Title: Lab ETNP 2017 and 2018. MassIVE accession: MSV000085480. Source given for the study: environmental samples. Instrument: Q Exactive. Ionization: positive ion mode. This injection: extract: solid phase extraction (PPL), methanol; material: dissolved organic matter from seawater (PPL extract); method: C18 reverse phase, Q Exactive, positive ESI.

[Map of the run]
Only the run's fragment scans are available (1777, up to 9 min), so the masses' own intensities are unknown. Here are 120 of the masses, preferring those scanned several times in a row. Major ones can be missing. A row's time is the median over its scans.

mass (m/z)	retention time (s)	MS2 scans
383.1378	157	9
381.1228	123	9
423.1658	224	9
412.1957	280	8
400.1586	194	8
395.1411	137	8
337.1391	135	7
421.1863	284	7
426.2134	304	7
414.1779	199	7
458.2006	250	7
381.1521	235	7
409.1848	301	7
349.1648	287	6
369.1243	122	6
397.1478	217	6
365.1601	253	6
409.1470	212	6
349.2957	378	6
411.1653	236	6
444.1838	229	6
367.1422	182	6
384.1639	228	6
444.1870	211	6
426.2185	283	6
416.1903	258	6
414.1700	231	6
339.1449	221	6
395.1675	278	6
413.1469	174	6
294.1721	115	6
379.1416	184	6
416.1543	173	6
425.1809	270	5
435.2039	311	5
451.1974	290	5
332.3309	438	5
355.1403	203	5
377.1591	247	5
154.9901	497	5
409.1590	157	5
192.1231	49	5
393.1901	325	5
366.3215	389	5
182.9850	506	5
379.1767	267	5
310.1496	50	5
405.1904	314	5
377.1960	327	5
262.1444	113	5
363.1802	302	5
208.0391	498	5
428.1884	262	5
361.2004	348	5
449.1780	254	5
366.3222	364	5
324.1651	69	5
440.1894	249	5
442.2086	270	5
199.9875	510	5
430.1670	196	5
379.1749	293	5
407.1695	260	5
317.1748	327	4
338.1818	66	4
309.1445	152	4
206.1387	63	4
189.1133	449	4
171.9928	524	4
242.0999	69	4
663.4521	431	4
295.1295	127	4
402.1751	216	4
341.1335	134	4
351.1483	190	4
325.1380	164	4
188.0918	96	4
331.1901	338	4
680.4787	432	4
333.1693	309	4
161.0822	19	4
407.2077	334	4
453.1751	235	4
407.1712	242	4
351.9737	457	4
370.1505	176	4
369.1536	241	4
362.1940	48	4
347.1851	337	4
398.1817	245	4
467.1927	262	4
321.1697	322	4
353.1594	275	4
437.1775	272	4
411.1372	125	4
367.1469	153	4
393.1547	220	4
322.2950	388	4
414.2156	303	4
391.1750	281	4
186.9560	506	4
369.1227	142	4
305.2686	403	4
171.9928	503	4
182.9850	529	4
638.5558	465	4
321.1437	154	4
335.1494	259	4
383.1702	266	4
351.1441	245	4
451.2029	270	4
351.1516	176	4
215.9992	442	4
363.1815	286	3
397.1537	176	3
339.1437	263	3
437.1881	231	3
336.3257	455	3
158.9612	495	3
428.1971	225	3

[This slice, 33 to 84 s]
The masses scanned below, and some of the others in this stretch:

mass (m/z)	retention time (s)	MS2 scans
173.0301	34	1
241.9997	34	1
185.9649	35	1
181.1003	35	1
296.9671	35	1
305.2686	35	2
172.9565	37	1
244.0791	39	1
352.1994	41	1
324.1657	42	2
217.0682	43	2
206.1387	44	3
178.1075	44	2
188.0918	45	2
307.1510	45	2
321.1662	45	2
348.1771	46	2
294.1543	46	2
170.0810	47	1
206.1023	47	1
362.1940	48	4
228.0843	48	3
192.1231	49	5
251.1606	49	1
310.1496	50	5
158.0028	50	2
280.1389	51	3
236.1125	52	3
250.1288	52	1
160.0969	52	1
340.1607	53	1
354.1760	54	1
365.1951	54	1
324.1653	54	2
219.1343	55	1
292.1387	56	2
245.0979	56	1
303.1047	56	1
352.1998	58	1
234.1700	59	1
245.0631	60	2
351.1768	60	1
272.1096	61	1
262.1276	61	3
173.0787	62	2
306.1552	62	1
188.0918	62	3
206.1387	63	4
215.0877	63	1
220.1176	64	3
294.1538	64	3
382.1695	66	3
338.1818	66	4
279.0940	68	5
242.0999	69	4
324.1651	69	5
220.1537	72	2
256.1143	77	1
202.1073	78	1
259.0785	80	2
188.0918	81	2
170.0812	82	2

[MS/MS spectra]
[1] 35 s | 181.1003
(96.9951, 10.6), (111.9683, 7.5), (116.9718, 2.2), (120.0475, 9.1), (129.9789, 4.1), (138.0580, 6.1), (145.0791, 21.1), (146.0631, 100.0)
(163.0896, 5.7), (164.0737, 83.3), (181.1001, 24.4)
C6H17N2O2S+; most likely C6H16N2O2S as [M+H]+. No structure assigned.
Assigned peaks:
  120.0475: C4H10NOS+ (loss of C2H7NO)
  138.0580: C4H12NO2S+ (loss of C2H5N)
  145.0791: C6H13N2S+ (loss of 2 H2O)
  146.0631: C6H12NOS+ (loss of H2O + NH3)
  163.0896: C6H15N2OS+ (loss of H2O)
  164.0737: C6H14NO2S+ (loss of NH3)
  181.1001: precursor

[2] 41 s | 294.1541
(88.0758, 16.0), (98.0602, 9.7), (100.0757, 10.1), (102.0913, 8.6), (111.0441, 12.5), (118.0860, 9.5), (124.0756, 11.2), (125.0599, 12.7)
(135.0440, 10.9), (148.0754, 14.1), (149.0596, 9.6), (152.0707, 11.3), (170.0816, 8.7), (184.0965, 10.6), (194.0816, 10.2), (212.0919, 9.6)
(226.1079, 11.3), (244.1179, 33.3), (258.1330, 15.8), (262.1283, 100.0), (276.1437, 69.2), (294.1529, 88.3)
C12H24NO7+; most likely C12H23NO7 as [M+H]+. No structure assigned.
Assigned peaks:
  88.0758: C4H10NO+
  98.0602: C5H8NO+ (loss of C7H16O6)
  100.0757: C5H10NO+ (loss of C7H14O6)
  102.0913: C5H12NO+ (loss of C7H12O6)
  111.0441: C6H7O2+
  118.0860: C5H12NO2+ (loss of C7H12O5)
  124.0756: C7H10NO+
  125.0599: C7H9O2+
  135.0440: C8H7O2+
  148.0754: C9H10NO+
  149.0596: C9H9O2+
  152.0707: C8H10NO2+
  184.0965: C9H14NO3+
  194.0816: C10H12NO3+
  212.0919: C10H14NO4+
  226.1079: C11H16NO4+
  244.1179: C11H18NO5+
  258.1330: C12H20NO5+ (loss of 2 H2O)
  262.1283: C11H20NO6+ (loss of CH4O)
  276.1437: C12H22NO6+ (loss of H2O)
  294.1529: precursor

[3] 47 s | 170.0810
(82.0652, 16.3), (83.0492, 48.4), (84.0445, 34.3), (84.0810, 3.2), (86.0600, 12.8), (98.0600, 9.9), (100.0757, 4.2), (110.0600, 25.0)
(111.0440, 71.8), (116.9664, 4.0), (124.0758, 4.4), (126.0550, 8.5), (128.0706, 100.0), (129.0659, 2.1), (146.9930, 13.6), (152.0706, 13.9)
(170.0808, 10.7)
Composition C8H12NO3+; not identified further.
Assigned peaks:
  82.0652: C5H8N+ (loss of C3H4O3)
  83.0492: C5H7O+ (loss of C3H5NO2)
  84.0445: C4H6NO+ (loss of C4H6O2)
  86.0600: C4H8NO+ (loss of C4H4O2)
  98.0600: C5H8NO+ (loss of C3H4O2)
  100.0757: C5H10NO+ (loss of C3H2O2)
  110.0600: C6H8NO+ (loss of C2H4O2)
  111.0440: C6H7O2+ (loss of C2H5NO)
  124.0758: C7H10NO+ (loss of CH2O2)
  126.0550: C6H8NO2+ (loss of C2H4O)
  128.0706: C6H10NO2+ (loss of C2H2O)
  152.0706: C8H10NO2+ (loss of H2O)
  170.0808: precursor

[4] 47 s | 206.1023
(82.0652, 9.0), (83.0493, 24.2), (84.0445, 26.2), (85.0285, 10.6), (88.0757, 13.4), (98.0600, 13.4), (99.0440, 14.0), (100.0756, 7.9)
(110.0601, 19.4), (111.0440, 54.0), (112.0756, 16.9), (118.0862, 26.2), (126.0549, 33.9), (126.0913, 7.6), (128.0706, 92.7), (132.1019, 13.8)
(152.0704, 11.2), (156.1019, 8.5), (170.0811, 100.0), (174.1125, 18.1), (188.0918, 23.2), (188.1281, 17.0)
C8H16NO5+; most likely C8H15NO5 as [M+H]+. No structure assigned.
Assigned peaks:
  82.0652: C5H8N+ (loss of C3H8O5)
  83.0493: C5H7O+ (loss of C3H9NO4)
  84.0445: C4H6NO+ (loss of C4H10O4)
  85.0285: C4H5O2+ (loss of C4H11NO3)
  88.0757: C4H10NO+ (loss of C4H6O4)
  98.0600: C5H8NO+ (loss of C3H8O4)
  99.0440: C5H7O2+ (loss of C3H9NO3)
  100.0756: C5H10NO+ (loss of C3H6O4)
  110.0601: C6H8NO+
  111.0440: C6H7O2+
  112.0756: C6H10NO+ (loss of C2H6O4)
  118.0862: C5H12NO2+ (loss of C3H4O3)
  126.0549: C6H8NO2+
  126.0913: C7H12NO+ (loss of CH4O4)
  128.0706: C6H10NO2+ (loss of C2H6O3)
  132.1019: C6H14NO2+ (loss of C2H2O3)
  152.0704: C8H10NO2+ (loss of 3 H2O)
  170.0811: C8H12NO3+ (loss of 2 H2O)
  188.0918: C8H14NO4+ (loss of H2O)

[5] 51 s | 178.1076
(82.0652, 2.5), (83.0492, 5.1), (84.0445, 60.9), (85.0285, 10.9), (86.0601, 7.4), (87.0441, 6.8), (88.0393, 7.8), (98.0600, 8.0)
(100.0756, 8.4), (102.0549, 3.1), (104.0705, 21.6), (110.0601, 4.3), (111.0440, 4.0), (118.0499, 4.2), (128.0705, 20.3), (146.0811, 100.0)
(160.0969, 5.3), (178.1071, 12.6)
C7H16NO4+; most likely C7H15NO4 as [M+H]+. No structure assigned. Likely class: Organooxygen compounds.
Assigned peaks:
  83.0492: C5H7O+
  84.0445: C4H6NO+
  85.0285: C4H5O2+
  86.0601: C4H8NO+ (loss of C3H8O3)
  87.0441: C4H7O2+ (loss of C3H9NO2)
  88.0393: C3H6NO2+ (loss of C4H10O2)
  98.0600: C5H8NO+
  100.0756: C5H10NO+ (loss of C2H6O3)
  104.0705: C4H10NO2+ (loss of C3H6O2)
  110.0601: C6H8NO+
  118.0499: C4H8NO3+ (loss of C3H8O)
  128.0705: C6H10NO2+
  146.0811: C6H12NO3+ (loss of CH4O)
  160.0969: C7H14NO3+ (loss of H2O)
  178.1071: precursor

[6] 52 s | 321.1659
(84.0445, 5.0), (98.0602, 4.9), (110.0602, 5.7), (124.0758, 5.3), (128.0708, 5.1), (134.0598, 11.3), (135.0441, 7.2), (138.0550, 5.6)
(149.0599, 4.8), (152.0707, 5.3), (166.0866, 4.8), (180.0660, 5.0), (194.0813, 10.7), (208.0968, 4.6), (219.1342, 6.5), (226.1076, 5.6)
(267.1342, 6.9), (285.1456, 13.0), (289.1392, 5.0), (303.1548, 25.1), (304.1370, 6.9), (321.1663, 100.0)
C13H25N2O7+; most likely C13H24N2O7 as [M+H]+. No structure assigned.
Assigned peaks:
  84.0445: C4H6NO+
  98.0602: C5H8NO+
  110.0602: C6H8NO+
  124.0758: C7H10NO+ (loss of C6H15NO6)
  128.0708: C6H10NO2+ (loss of C7H15NO5)
  134.0598: C8H8NO+
  135.0441: C8H7O2+
  138.0550: C7H8NO2+
  149.0599: C9H9O2+
  152.0707: C8H10NO2+
  166.0866: C9H12NO2+
  194.0813: C10H12NO3+
  208.0968: C11H14NO3+
  219.1342: C9H19N2O4+ (loss of C4H6O3)
  226.1076: C11H16NO4+
  267.1342: C13H19N2O4+ (loss of 3 H2O)
  289.1392: C12H21N2O6+ (loss of CH4O)
  303.1548: C13H23N2O6+ (loss of H2O)
  321.1663: precursor

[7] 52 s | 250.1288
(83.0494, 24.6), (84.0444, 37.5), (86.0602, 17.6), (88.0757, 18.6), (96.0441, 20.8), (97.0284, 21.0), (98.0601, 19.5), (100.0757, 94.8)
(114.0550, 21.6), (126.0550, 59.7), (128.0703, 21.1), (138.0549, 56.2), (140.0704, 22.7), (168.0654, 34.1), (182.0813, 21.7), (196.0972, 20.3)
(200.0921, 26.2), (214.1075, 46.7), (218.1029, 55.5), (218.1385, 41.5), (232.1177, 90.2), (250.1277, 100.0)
C10H20NO6+; most likely C10H19NO6 as [M+H]+. No structure assigned.
Assigned peaks:
  83.0494: C5H7O+ (loss of C5H13NO5)
  84.0444: C4H6NO+ (loss of C6H14O5)
  86.0602: C4H8NO+ (loss of C6H12O5)
  88.0757: C4H10NO+ (loss of C6H10O5)
  96.0441: C5H6NO+
  97.0284: C5H5O2+
  98.0601: C5H8NO+ (loss of C5H12O5)
  100.0757: C5H10NO+ (loss of C5H10O5)
  114.0550: C5H8NO2+ (loss of C5H12O4)
  126.0550: C6H8NO2+
  128.0703: C6H10NO2+ (loss of C4H10O4)
  138.0549: C7H8NO2+
  140.0704: C7H10NO2+
  168.0654: C8H10NO3+
  182.0813: C9H12NO3+
  196.0972: C10H14NO3+ (loss of 3 H2O)
  200.0921: C9H14NO4+
  214.1075: C10H16NO4+ (loss of 2 H2O)
  218.1029: C9H16NO5+ (loss of CH4O)
  232.1177: C10H18NO5+ (loss of H2O)
  250.1277: precursor

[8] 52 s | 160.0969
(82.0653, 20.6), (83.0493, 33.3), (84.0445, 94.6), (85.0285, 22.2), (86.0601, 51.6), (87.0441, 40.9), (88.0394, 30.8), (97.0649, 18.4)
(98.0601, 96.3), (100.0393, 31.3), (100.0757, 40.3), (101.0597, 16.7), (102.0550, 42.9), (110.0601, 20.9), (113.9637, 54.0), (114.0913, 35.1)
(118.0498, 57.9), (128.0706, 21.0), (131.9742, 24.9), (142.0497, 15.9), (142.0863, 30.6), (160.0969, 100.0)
Composition C7H14NO3+; not identified further. Possibly formed in the source.
Assigned peaks:
  82.0653: C5H8N+ (loss of C2H6O3)
  83.0493: C5H7O+ (loss of C2H7NO2)
  84.0445: C4H6NO+ (loss of C3H8O2)
  85.0285: C4H5O2+ (loss of C3H9NO)
  86.0601: C4H8NO+ (loss of C3H6O2)
  87.0441: C4H7O2+ (loss of C3H7NO)
  88.0394: C3H6NO2+ (loss of C4H8O)
  97.0649: C6H9O+ (loss of CH5NO2)
  98.0601: C5H8NO+ (loss of C2H6O2)
  100.0393: C4H6NO2+ (loss of C3H8O)
  100.0757: C5H10NO+ (loss of C2H4O2)
  101.0597: C5H9O2+ (loss of C2H5NO)
  102.0550: C4H8NO2+ (loss of C3H6O)
  110.0601: C6H8NO+
  114.0913: C6H12NO+ (loss of CH2O2)
  118.0498: C4H8NO3+ (loss of C3H6)
  128.0706: C6H10NO2+ (loss of CH4O)
  142.0863: C7H12NO2+ (loss of H2O)
  160.0969: precursor

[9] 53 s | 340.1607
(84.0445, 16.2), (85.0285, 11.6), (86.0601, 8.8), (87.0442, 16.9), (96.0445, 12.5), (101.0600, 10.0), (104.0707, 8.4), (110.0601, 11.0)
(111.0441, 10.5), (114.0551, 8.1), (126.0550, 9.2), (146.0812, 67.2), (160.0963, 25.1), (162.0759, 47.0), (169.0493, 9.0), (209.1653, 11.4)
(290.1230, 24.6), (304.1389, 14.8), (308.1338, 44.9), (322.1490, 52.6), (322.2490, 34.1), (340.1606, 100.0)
C13H26NO9+; most likely C13H25NO9 as [M+H]+. No structure assigned.
Assigned peaks:
  84.0445: C4H6NO+
  85.0285: C4H5O2+
  86.0601: C4H8NO+
  87.0442: C4H7O2+
  96.0445: C5H6NO+
  101.0600: C5H9O2+
  104.0707: C4H10NO2+
  110.0601: C6H8NO+
  111.0441: C6H7O2+
  114.0551: C5H8NO2+
  126.0550: C6H8NO2+
  146.0812: C6H12NO3+ (loss of C7H14O6)
  160.0963: C7H14NO3+ (loss of C6H12O6)
  162.0759: C6H12NO4+ (loss of C7H14O5)
  169.0493: C8H9O4+
  290.1230: C12H20NO7+
  304.1389: C13H22NO7+ (loss of 2 H2O)
  308.1338: C12H22NO8+ (loss of CH4O)
  322.1490: C13H24NO8+ (loss of H2O)
  340.1606: precursor
Possible structures for C13H25NO9 [M+H]+ (probability):
  Camiglibose, COC1OC(CN2CC(O)C(O)C(O)C2CO)C(O)C(O)C1O 0.20
  OCC1NC(CC2OC(CO)C(O)C(O)C2O)C(O)C(O)C1O 0.03
  none of these 0.77

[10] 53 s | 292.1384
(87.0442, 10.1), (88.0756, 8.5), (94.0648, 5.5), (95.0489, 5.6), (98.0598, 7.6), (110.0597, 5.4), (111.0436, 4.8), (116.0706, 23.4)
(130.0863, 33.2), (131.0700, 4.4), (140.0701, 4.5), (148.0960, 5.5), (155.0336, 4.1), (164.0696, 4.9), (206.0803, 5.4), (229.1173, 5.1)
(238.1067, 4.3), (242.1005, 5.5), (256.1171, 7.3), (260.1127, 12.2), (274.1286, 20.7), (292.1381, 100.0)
Composition C12H22NO7+; not identified further.
Assigned peaks:
  87.0442: C4H7O2+
  88.0756: C4H10NO+
  94.0648: C6H8N+ (loss of C6H14O7)
  95.0489: C6H7O+ (loss of C6H15NO6)
  98.0598: C5H8NO+ (loss of C7H14O6)
  110.0597: C6H8NO+ (loss of C6H14O6)
  111.0436: C6H7O2+ (loss of C6H15NO5)
  116.0706: C5H10NO2+ (loss of C7H12O5)
  130.0863: C6H12NO2+ (loss of C6H10O5)
  131.0700: C6H11O3+ (loss of C6H11NO4)
  140.0701: C7H10NO2+ (loss of C5H12O5)
  148.0960: C6H14NO3+ (loss of C6H8O4)
  155.0336: C7H7O4+
  164.0696: C9H10NO2+
  206.0803: C11H12NO3+
  238.1067: C12H16NO4+ (loss of 3 H2O)
  256.1171: C12H18NO5+ (loss of 2 H2O)
  260.1127: C11H18NO6+ (loss of CH4O)
  274.1286: C12H20NO6+ (loss of H2O)
  292.1381: precursor

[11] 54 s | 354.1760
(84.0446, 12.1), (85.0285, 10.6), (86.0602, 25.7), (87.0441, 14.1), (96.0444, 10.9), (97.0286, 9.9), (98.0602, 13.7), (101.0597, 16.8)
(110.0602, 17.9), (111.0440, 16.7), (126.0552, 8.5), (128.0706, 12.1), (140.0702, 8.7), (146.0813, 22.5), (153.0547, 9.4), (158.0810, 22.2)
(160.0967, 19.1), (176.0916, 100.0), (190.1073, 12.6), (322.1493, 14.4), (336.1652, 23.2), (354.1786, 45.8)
Composition C14H28NO9+; not identified further. Likely class: Organooxygen compounds.
Assigned peaks:
  84.0446: C4H6NO+
  85.0285: C4H5O2+
  86.0602: C4H8NO+
  87.0441: C4H7O2+
  96.0444: C5H6NO+
  97.0286: C5H5O2+
  98.0602: C5H8NO+
  101.0597: C5H9O2+
  110.0602: C6H8NO+
  111.0440: C6H7O2+
  126.0552: C6H8NO2+
  128.0706: C6H10NO2+
  140.0702: C7H10NO2+
  146.0813: C6H12NO3+
  153.0547: C8H9O3+
  158.0810: C7H12NO3+ (loss of C7H16O6)
  160.0967: C7H14NO3+ (loss of C7H14O6)
  176.0916: C7H14NO4+ (loss of C7H14O5)
  190.1073: C8H16NO4+ (loss of C6H12O5)
  322.1493: C13H24NO8+ (loss of CH4O)
  336.1652: C14H26NO8+ (loss of H2O)
  354.1786: precursor

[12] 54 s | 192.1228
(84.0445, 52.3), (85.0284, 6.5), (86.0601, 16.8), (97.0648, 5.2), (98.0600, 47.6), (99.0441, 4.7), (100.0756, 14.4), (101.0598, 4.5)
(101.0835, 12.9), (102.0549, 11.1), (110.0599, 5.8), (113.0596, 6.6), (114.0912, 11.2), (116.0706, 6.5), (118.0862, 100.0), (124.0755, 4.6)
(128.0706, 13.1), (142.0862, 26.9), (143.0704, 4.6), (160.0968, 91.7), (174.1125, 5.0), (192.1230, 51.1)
Composition C8H18NO4+; not identified further. Likely class: Organooxygen compounds.
Assigned peaks:
  84.0445: C4H6NO+
  85.0284: C4H5O2+
  86.0601: C4H8NO+ (loss of C4H10O3)
  97.0648: C6H9O+
  98.0600: C5H8NO+
  99.0441: C5H7O2+
  100.0756: C5H10NO+ (loss of C3H8O3)
  101.0598: C5H9O2+ (loss of C3H9NO2)
  102.0549: C4H8NO2+ (loss of C4H10O2)
  110.0599: C6H8NO+
  113.0596: C6H9O2+
  114.0912: C6H12NO+ (loss of C2H6O3)
  116.0706: C5H10NO2+ (loss of C3H8O2)
  118.0862: C5H12NO2+ (loss of C3H6O2)
  124.0755: C7H10NO+
  128.0706: C6H10NO2+
  142.0862: C7H12NO2+
  143.0704: C7H11O3+
  160.0968: C7H14NO3+ (loss of CH4O)
  174.1125: C8H16NO3+ (loss of H2O)
  192.1230: precursor

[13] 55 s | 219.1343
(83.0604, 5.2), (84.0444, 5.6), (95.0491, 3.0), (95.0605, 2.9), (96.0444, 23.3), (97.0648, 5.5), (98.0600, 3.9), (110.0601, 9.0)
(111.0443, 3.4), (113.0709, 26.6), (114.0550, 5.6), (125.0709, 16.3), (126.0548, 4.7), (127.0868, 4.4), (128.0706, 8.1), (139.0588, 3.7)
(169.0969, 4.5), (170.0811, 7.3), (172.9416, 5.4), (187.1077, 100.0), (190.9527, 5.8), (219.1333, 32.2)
Composition C9H19N2O4+; not identified further.
Assigned peaks:
  83.0604: C4H7N2+ (loss of C5H12O4)
  84.0444: C4H6NO+ (loss of C5H13NO3)
  96.0444: C5H6NO+
  97.0648: C6H9O+ (loss of C3H10N2O3)
  110.0601: C6H8NO+
  113.0709: C5H9N2O+ (loss of C4H10O3)
  114.0550: C5H8NO2+ (loss of C4H11NO2)
  125.0709: C6H9N2O+
  126.0548: C6H8NO2+
  127.0868: C6H11N2O+ (loss of C3H8O3)
  128.0706: C6H10NO2+ (loss of C3H9NO2)
  169.0969: C8H13N2O2+
  170.0811: C8H12NO3+
  187.1077: C8H15N2O3+ (loss of CH4O)
  219.1333: precursor

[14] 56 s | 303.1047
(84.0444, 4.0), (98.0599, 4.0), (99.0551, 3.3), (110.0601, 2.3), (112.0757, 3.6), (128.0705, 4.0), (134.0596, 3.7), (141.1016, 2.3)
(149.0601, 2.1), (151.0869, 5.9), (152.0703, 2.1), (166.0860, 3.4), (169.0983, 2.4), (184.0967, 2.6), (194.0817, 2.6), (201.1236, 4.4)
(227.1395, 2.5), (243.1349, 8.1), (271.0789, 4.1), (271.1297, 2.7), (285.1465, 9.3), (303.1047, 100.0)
Ion formula probably C11H20NaO8+. Another ion of the same compound would help confirm this.

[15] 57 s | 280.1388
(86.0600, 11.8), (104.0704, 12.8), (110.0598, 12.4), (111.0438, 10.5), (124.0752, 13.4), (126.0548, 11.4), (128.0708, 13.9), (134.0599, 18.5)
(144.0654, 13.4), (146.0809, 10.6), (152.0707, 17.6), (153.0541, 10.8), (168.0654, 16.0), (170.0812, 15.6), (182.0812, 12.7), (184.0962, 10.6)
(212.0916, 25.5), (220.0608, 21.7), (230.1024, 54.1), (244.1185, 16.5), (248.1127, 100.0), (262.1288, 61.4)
C11H22NO7+; most likely C11H21NO7 as [M+H]+. No structure assigned. Likely class: Organooxygen compounds.
Assigned peaks:
  86.0600: C4H8NO+ (loss of C7H14O6)
  104.0704: C4H10NO2+ (loss of C7H12O5)
  110.0598: C6H8NO+
  111.0438: C6H7O2+
  124.0752: C7H10NO+
  126.0548: C6H8NO2+
  128.0708: C6H10NO2+ (loss of C5H12O5)
  134.0599: C8H8NO+
  144.0654: C6H10NO3+ (loss of C5H12O4)
  146.0809: C6H12NO3+ (loss of C5H10O4)
  152.0707: C8H10NO2+
  153.0541: C8H9O3+
  168.0654: C8H10NO3+
  170.0812: C8H12NO3+
  182.0812: C9H12NO3+
  184.0962: C9H14NO3+
  212.0916: C10H14NO4+
  230.1024: C10H16NO5+
  244.1185: C11H18NO5+ (loss of 2 H2O)
  248.1127: C10H18NO6+ (loss of CH4O)
  262.1288: C11H20NO6+ (loss of H2O)

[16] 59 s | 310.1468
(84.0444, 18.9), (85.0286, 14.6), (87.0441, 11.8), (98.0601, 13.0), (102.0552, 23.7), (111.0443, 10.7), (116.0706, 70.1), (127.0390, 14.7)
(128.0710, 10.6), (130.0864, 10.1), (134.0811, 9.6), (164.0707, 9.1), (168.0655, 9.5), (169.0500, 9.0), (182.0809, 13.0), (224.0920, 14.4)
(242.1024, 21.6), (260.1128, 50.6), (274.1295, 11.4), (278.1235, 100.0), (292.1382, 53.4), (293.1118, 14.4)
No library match. No formula scored well. Fragments with one fitting formula: 168.0655 C8H10NO3+, 134.0811 C5H12NO3+, 130.0864 C6H12NO2+, 128.0710 C6H10NO2+, 127.0390 C6H7O3+, 116.0706 C5H10NO2+, 111.0443 C6H7O2+, 102.0552 C4H8NO2+, 98.0601 C5H8NO+, 87.0441 C4H7O2+, 85.0286 C4H5O2+, 84.0444 C4H6NO+.

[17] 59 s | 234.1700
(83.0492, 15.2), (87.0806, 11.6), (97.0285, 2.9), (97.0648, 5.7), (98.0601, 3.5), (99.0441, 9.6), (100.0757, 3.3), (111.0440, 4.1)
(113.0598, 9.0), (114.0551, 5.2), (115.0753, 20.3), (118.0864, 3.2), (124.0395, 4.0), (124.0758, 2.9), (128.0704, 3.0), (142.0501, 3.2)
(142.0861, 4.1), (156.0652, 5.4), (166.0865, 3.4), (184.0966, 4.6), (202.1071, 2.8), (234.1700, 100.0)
Ion formula probably C11H24NO4+.
Assigned peaks:
  83.0492: C5H7O+
  87.0806: C5H11O+ (loss of C6H13NO3)
  97.0285: C5H5O2+
  97.0648: C6H9O+
  98.0601: C5H8NO+
  99.0441: C5H7O2+
  100.0757: C5H10NO+ (loss of C6H14O3)
  111.0440: C6H7O2+
  113.0598: C6H9O2+
  114.0551: C5H8NO2+
  115.0753: C6H11O2+ (loss of C5H13NO2)
  118.0864: C5H12NO2+ (loss of C6H12O2)
  124.0758: C7H10NO+
  128.0704: C6H10NO2+
  234.1700: precursor

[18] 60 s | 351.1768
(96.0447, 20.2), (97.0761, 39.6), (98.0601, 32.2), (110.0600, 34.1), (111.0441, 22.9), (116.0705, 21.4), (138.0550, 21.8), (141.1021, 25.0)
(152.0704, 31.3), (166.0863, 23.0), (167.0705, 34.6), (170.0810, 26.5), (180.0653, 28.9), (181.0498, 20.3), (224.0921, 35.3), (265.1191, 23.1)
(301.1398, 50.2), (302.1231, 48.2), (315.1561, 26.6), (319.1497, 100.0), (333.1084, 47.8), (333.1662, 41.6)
C14H27N2O8+; most likely C14H26N2O8 as [M+H]+. No structure assigned. This scan alone may not settle the call.
Assigned peaks:
  96.0447: C5H6NO+
  97.0761: C5H9N2+
  98.0601: C5H8NO+
  110.0600: C6H8NO+
  111.0441: C6H7O2+
  116.0705: C5H10NO2+
  138.0550: C7H8NO2+
  141.1021: C7H13N2O+
  152.0704: C8H10NO2+
  166.0863: C9H12NO2+
  167.0705: C9H11O3+
  170.0810: C8H12NO3+ (loss of C6H15NO5)
  180.0653: C9H10NO3+
  181.0498: C9H9O4+
  224.0921: C11H14NO4+
  265.1191: C13H17N2O4+
  301.1398: C13H21N2O6+
  302.1231: C13H20NO7+
  315.1561: C14H23N2O6+ (loss of 2 H2O)
  319.1497: C13H23N2O7+ (loss of CH4O)
  333.1662: C14H25N2O7+ (loss of H2O)

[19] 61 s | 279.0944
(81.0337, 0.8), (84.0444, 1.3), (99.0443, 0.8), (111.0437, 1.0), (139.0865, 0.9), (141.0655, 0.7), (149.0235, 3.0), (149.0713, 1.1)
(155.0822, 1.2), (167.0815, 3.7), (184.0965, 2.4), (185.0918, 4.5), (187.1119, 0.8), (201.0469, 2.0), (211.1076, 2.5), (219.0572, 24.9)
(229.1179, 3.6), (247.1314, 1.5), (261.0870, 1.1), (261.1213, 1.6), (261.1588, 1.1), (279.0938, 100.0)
Ion formula probably C18H16OP+. This scan alone may not settle the call.

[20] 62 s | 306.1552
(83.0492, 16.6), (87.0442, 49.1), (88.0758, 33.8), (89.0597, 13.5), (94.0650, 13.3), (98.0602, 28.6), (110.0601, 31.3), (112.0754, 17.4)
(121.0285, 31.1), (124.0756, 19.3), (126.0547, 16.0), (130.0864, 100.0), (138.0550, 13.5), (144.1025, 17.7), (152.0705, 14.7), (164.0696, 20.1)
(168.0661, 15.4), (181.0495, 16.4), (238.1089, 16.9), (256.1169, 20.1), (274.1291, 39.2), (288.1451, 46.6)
Composition C13H24NO7+; not identified further.
Assigned peaks:
  83.0492: C5H7O+
  87.0442: C4H7O2+
  88.0758: C4H10NO+
  89.0597: C4H9O2+
  94.0650: C6H8N+
  98.0602: C5H8NO+
  110.0601: C6H8NO+ (loss of C7H16O6)
  112.0754: C6H10NO+ (loss of C7H14O6)
  121.0285: C7H5O2+
  124.0756: C7H10NO+ (loss of C6H14O6)
  126.0547: C6H8NO2+ (loss of C7H16O5)
  130.0864: C6H12NO2+ (loss of C7H12O5)
  138.0550: C7H8NO2+
  144.1025: C7H14NO2+ (loss of C6H10O5)
  152.0705: C8H10NO2+
  164.0696: C9H10NO2+
  168.0661: C8H10NO3+
  274.1291: C12H20NO6+ (loss of CH4O)
  288.1451: C13H22NO6+ (loss of H2O)

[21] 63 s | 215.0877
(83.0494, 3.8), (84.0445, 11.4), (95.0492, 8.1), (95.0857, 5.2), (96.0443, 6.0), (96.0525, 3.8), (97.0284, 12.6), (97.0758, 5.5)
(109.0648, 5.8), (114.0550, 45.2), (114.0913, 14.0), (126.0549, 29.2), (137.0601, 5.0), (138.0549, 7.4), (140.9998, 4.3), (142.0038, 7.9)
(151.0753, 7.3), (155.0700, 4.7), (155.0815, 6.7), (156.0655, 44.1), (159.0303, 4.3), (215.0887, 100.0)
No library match. No formula scored well.

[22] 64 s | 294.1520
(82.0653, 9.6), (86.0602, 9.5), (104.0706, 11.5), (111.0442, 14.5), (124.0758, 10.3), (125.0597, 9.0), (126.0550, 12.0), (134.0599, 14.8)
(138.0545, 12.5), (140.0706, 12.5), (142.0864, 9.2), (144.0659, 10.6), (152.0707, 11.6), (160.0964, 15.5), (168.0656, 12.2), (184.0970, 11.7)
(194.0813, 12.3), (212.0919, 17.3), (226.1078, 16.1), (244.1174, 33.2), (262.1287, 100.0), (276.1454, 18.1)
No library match. No formula scored well. Fragments with one fitting formula: 152.0707 C8H10NO2+, 142.0864 C7H12NO2+, 140.0706 C7H10NO2+, 138.0545 C7H8NO2+, 126.0550 C6H8NO2+, 125.0597 C7H9O2+, 124.0758 C7H10NO+, 111.0442 C6H7O2+, 104.0706 C4H10NO2+, 86.0602 C4H8NO+, 82.0653 C5H8N+.

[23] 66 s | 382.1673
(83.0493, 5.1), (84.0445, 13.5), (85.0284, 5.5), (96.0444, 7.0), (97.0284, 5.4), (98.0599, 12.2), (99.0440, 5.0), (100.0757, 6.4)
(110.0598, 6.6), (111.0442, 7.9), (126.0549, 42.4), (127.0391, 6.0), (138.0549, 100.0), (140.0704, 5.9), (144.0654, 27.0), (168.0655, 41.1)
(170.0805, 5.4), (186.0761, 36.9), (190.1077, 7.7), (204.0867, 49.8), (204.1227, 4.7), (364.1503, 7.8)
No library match. Candidate ion formulas, none certain: C19H28NO5S+ 0.48. Fragments with one fitting formula: 168.0655 C8H10NO3+, 144.0654 C6H10NO3+, 140.0704 C7H10NO2+, 138.0549 C7H8NO2+, 127.0391 C6H7O3+, 126.0549 C6H8NO2+, 111.0442 C6H7O2+, 110.0598 C6H8NO+, 100.0757 C5H10NO+, 98.0599 C5H8NO+, 97.0284 C5H5O2+, 96.0444 C5H6NO+, 85.0284 C4H5O2+, 84.0445 C4H6NO+, 83.0493 C5H7O+.

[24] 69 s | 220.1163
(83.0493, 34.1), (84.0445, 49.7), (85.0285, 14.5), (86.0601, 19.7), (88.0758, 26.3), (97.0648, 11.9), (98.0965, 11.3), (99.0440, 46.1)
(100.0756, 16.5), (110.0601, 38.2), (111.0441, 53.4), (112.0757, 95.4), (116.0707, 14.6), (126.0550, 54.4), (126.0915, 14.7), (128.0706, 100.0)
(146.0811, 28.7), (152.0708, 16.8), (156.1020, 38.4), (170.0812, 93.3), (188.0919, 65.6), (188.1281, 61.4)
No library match. No formula scored well. Fragments with one fitting formula: 156.1020 C8H14NO2+, 146.0811 C6H12NO3+, 128.0706 C6H10NO2+, 126.0915 C7H12NO+, 116.0707 C5H10NO2+, 112.0757 C6H10NO+, 100.0756 C5H10NO+, 99.0440 C5H7O2+, 98.0965 C6H12N+, 97.0648 C6H9O+, 88.0758 C4H10NO+, 86.0601 C4H8NO+, 85.0285 C4H5O2+, 84.0445 C4H6NO+, 83.0493 C5H7O+.

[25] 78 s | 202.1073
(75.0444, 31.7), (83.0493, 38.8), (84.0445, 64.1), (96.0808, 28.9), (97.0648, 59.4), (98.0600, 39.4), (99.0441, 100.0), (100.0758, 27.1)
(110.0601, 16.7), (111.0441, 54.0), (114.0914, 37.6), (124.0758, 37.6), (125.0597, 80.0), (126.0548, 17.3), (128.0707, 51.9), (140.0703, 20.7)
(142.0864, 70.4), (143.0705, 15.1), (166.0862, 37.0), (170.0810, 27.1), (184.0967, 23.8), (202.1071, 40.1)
Composition C9H16NO4+; not identified further.
Assigned peaks:
  75.0444: C3H7O2+ (loss of C6H9NO2)
  83.0493: C5H7O+ (loss of C4H9NO3)
  84.0445: C4H6NO+ (loss of C5H10O3)
  96.0808: C6H10N+ (loss of C3H6O4)
  97.0648: C6H9O+ (loss of C3H7NO3)
  98.0600: C5H8NO+ (loss of C4H8O3)
  99.0441: C5H7O2+ (loss of C4H9NO2)
  100.0758: C5H10NO+ (loss of C4H6O3)
  110.0601: C6H8NO+ (loss of C3H8O3)
  111.0441: C6H7O2+ (loss of C3H9NO2)
  114.0914: C6H12NO+ (loss of C3H4O3)
  124.0758: C7H10NO+ (loss of C2H6O3)
  125.0597: C7H9O2+ (loss of C2H7NO2)
  126.0548: C6H8NO2+ (loss of C3H8O2)
  128.0707: C6H10NO2+ (loss of C3H6O2)
  140.0703: C7H10NO2+ (loss of C2H6O2)
  142.0864: C7H12NO2+ (loss of C2H4O2)
  143.0705: C7H11O3+ (loss of C2H5NO)
  166.0862: C9H12NO2+ (loss of 2 H2O)
  170.0810: C8H12NO3+ (loss of CH4O)
  184.0967: C9H14NO3+ (loss of H2O)
  202.1071: precursor

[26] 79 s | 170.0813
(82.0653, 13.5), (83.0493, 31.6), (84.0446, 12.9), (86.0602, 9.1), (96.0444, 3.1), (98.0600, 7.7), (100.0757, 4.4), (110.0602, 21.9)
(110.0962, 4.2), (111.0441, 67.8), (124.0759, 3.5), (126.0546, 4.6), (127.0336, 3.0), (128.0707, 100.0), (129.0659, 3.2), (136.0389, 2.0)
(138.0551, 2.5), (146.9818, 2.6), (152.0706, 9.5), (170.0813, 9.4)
Composition C8H12NO3+; not identified further. Possibly formed in the source.
Assigned peaks:
  82.0653: C5H8N+ (loss of C3H4O3)
  83.0493: C5H7O+ (loss of C3H5NO2)
  84.0446: C4H6NO+ (loss of C4H6O2)
  86.0602: C4H8NO+ (loss of C4H4O2)
  98.0600: C5H8NO+ (loss of C3H4O2)
  100.0757: C5H10NO+ (loss of C3H2O2)
  110.0602: C6H8NO+ (loss of C2H4O2)
  111.0441: C6H7O2+ (loss of C2H5NO)
  126.0546: C6H8NO2+ (loss of C2H4O)
  128.0707: C6H10NO2+ (loss of C2H2O)
  152.0706: C8H10NO2+ (loss of H2O)
  170.0813: precursor

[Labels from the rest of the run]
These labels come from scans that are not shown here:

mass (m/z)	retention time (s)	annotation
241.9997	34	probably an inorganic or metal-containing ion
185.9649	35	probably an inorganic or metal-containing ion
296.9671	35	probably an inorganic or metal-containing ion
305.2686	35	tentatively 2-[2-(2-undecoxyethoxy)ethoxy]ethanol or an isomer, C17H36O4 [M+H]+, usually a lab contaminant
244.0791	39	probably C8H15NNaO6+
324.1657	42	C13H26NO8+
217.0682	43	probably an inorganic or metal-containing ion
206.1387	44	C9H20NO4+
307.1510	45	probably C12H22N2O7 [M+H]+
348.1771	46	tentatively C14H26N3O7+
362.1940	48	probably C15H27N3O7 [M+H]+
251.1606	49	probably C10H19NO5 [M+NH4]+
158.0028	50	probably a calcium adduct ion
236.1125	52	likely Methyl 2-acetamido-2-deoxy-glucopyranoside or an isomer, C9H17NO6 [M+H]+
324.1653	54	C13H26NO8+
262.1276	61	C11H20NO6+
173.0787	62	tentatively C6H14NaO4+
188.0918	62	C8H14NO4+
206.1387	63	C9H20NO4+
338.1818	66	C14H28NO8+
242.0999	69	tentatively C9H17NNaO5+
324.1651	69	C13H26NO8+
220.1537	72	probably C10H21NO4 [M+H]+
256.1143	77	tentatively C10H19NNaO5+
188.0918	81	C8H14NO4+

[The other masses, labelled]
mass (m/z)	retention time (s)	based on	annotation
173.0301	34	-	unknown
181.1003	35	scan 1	probably C6H16N2O2S [M+H]+
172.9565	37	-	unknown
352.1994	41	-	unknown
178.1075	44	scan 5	probably C7H15NO4 [M+H]+
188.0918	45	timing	probably [M+H-H2O]+ of the molecule that gives 206.1023 (C8H15NO5)
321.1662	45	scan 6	probably C13H24N2O7 [M+H]+
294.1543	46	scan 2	probably C12H23NO7 [M+H]+
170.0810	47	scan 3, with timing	probably [M+H-2H2O]+ of the molecule that gives 206.1023 (C8H15NO5)
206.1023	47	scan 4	probably C8H15NO5 [M+H]+
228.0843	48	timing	probably [M+Na]+ of the molecule that gives 206.1023 (C8H15NO5)
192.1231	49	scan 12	C8H18NO4+
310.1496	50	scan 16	unknown
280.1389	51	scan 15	probably C11H21NO7 [M+H]+
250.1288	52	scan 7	probably C10H19NO6 [M+H]+
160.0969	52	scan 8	C7H14NO3+
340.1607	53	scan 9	probably C13H25NO9 [M+H]+
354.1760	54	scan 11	C14H28NO9+
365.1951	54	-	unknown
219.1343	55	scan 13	C9H19N2O4+
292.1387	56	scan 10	C12H22NO7+
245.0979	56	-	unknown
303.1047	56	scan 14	tentatively C11H20NaO8+
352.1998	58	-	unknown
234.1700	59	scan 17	tentatively C11H24NO4+
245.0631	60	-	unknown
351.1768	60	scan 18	probably C14H26N2O8 [M+H]+
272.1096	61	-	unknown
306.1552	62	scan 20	C13H24NO7+
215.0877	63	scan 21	unknown
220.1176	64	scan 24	unknown
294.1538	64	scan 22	unknown
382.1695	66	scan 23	unknown
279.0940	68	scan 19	tentatively C18H16OP+
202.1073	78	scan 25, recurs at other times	C9H16NO4+ (perhaps background, or a peak's tail)
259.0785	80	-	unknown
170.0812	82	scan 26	C8H12NO3+

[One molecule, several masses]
- At 47 s, 4 masses probably come from one molecule, C8H15NO5: 206.1023 [M+H]+, 228.0843 [M+Na]+, 188.0918 [M+H-H2O]+ and 170.0810 [M+H-2H2O]+.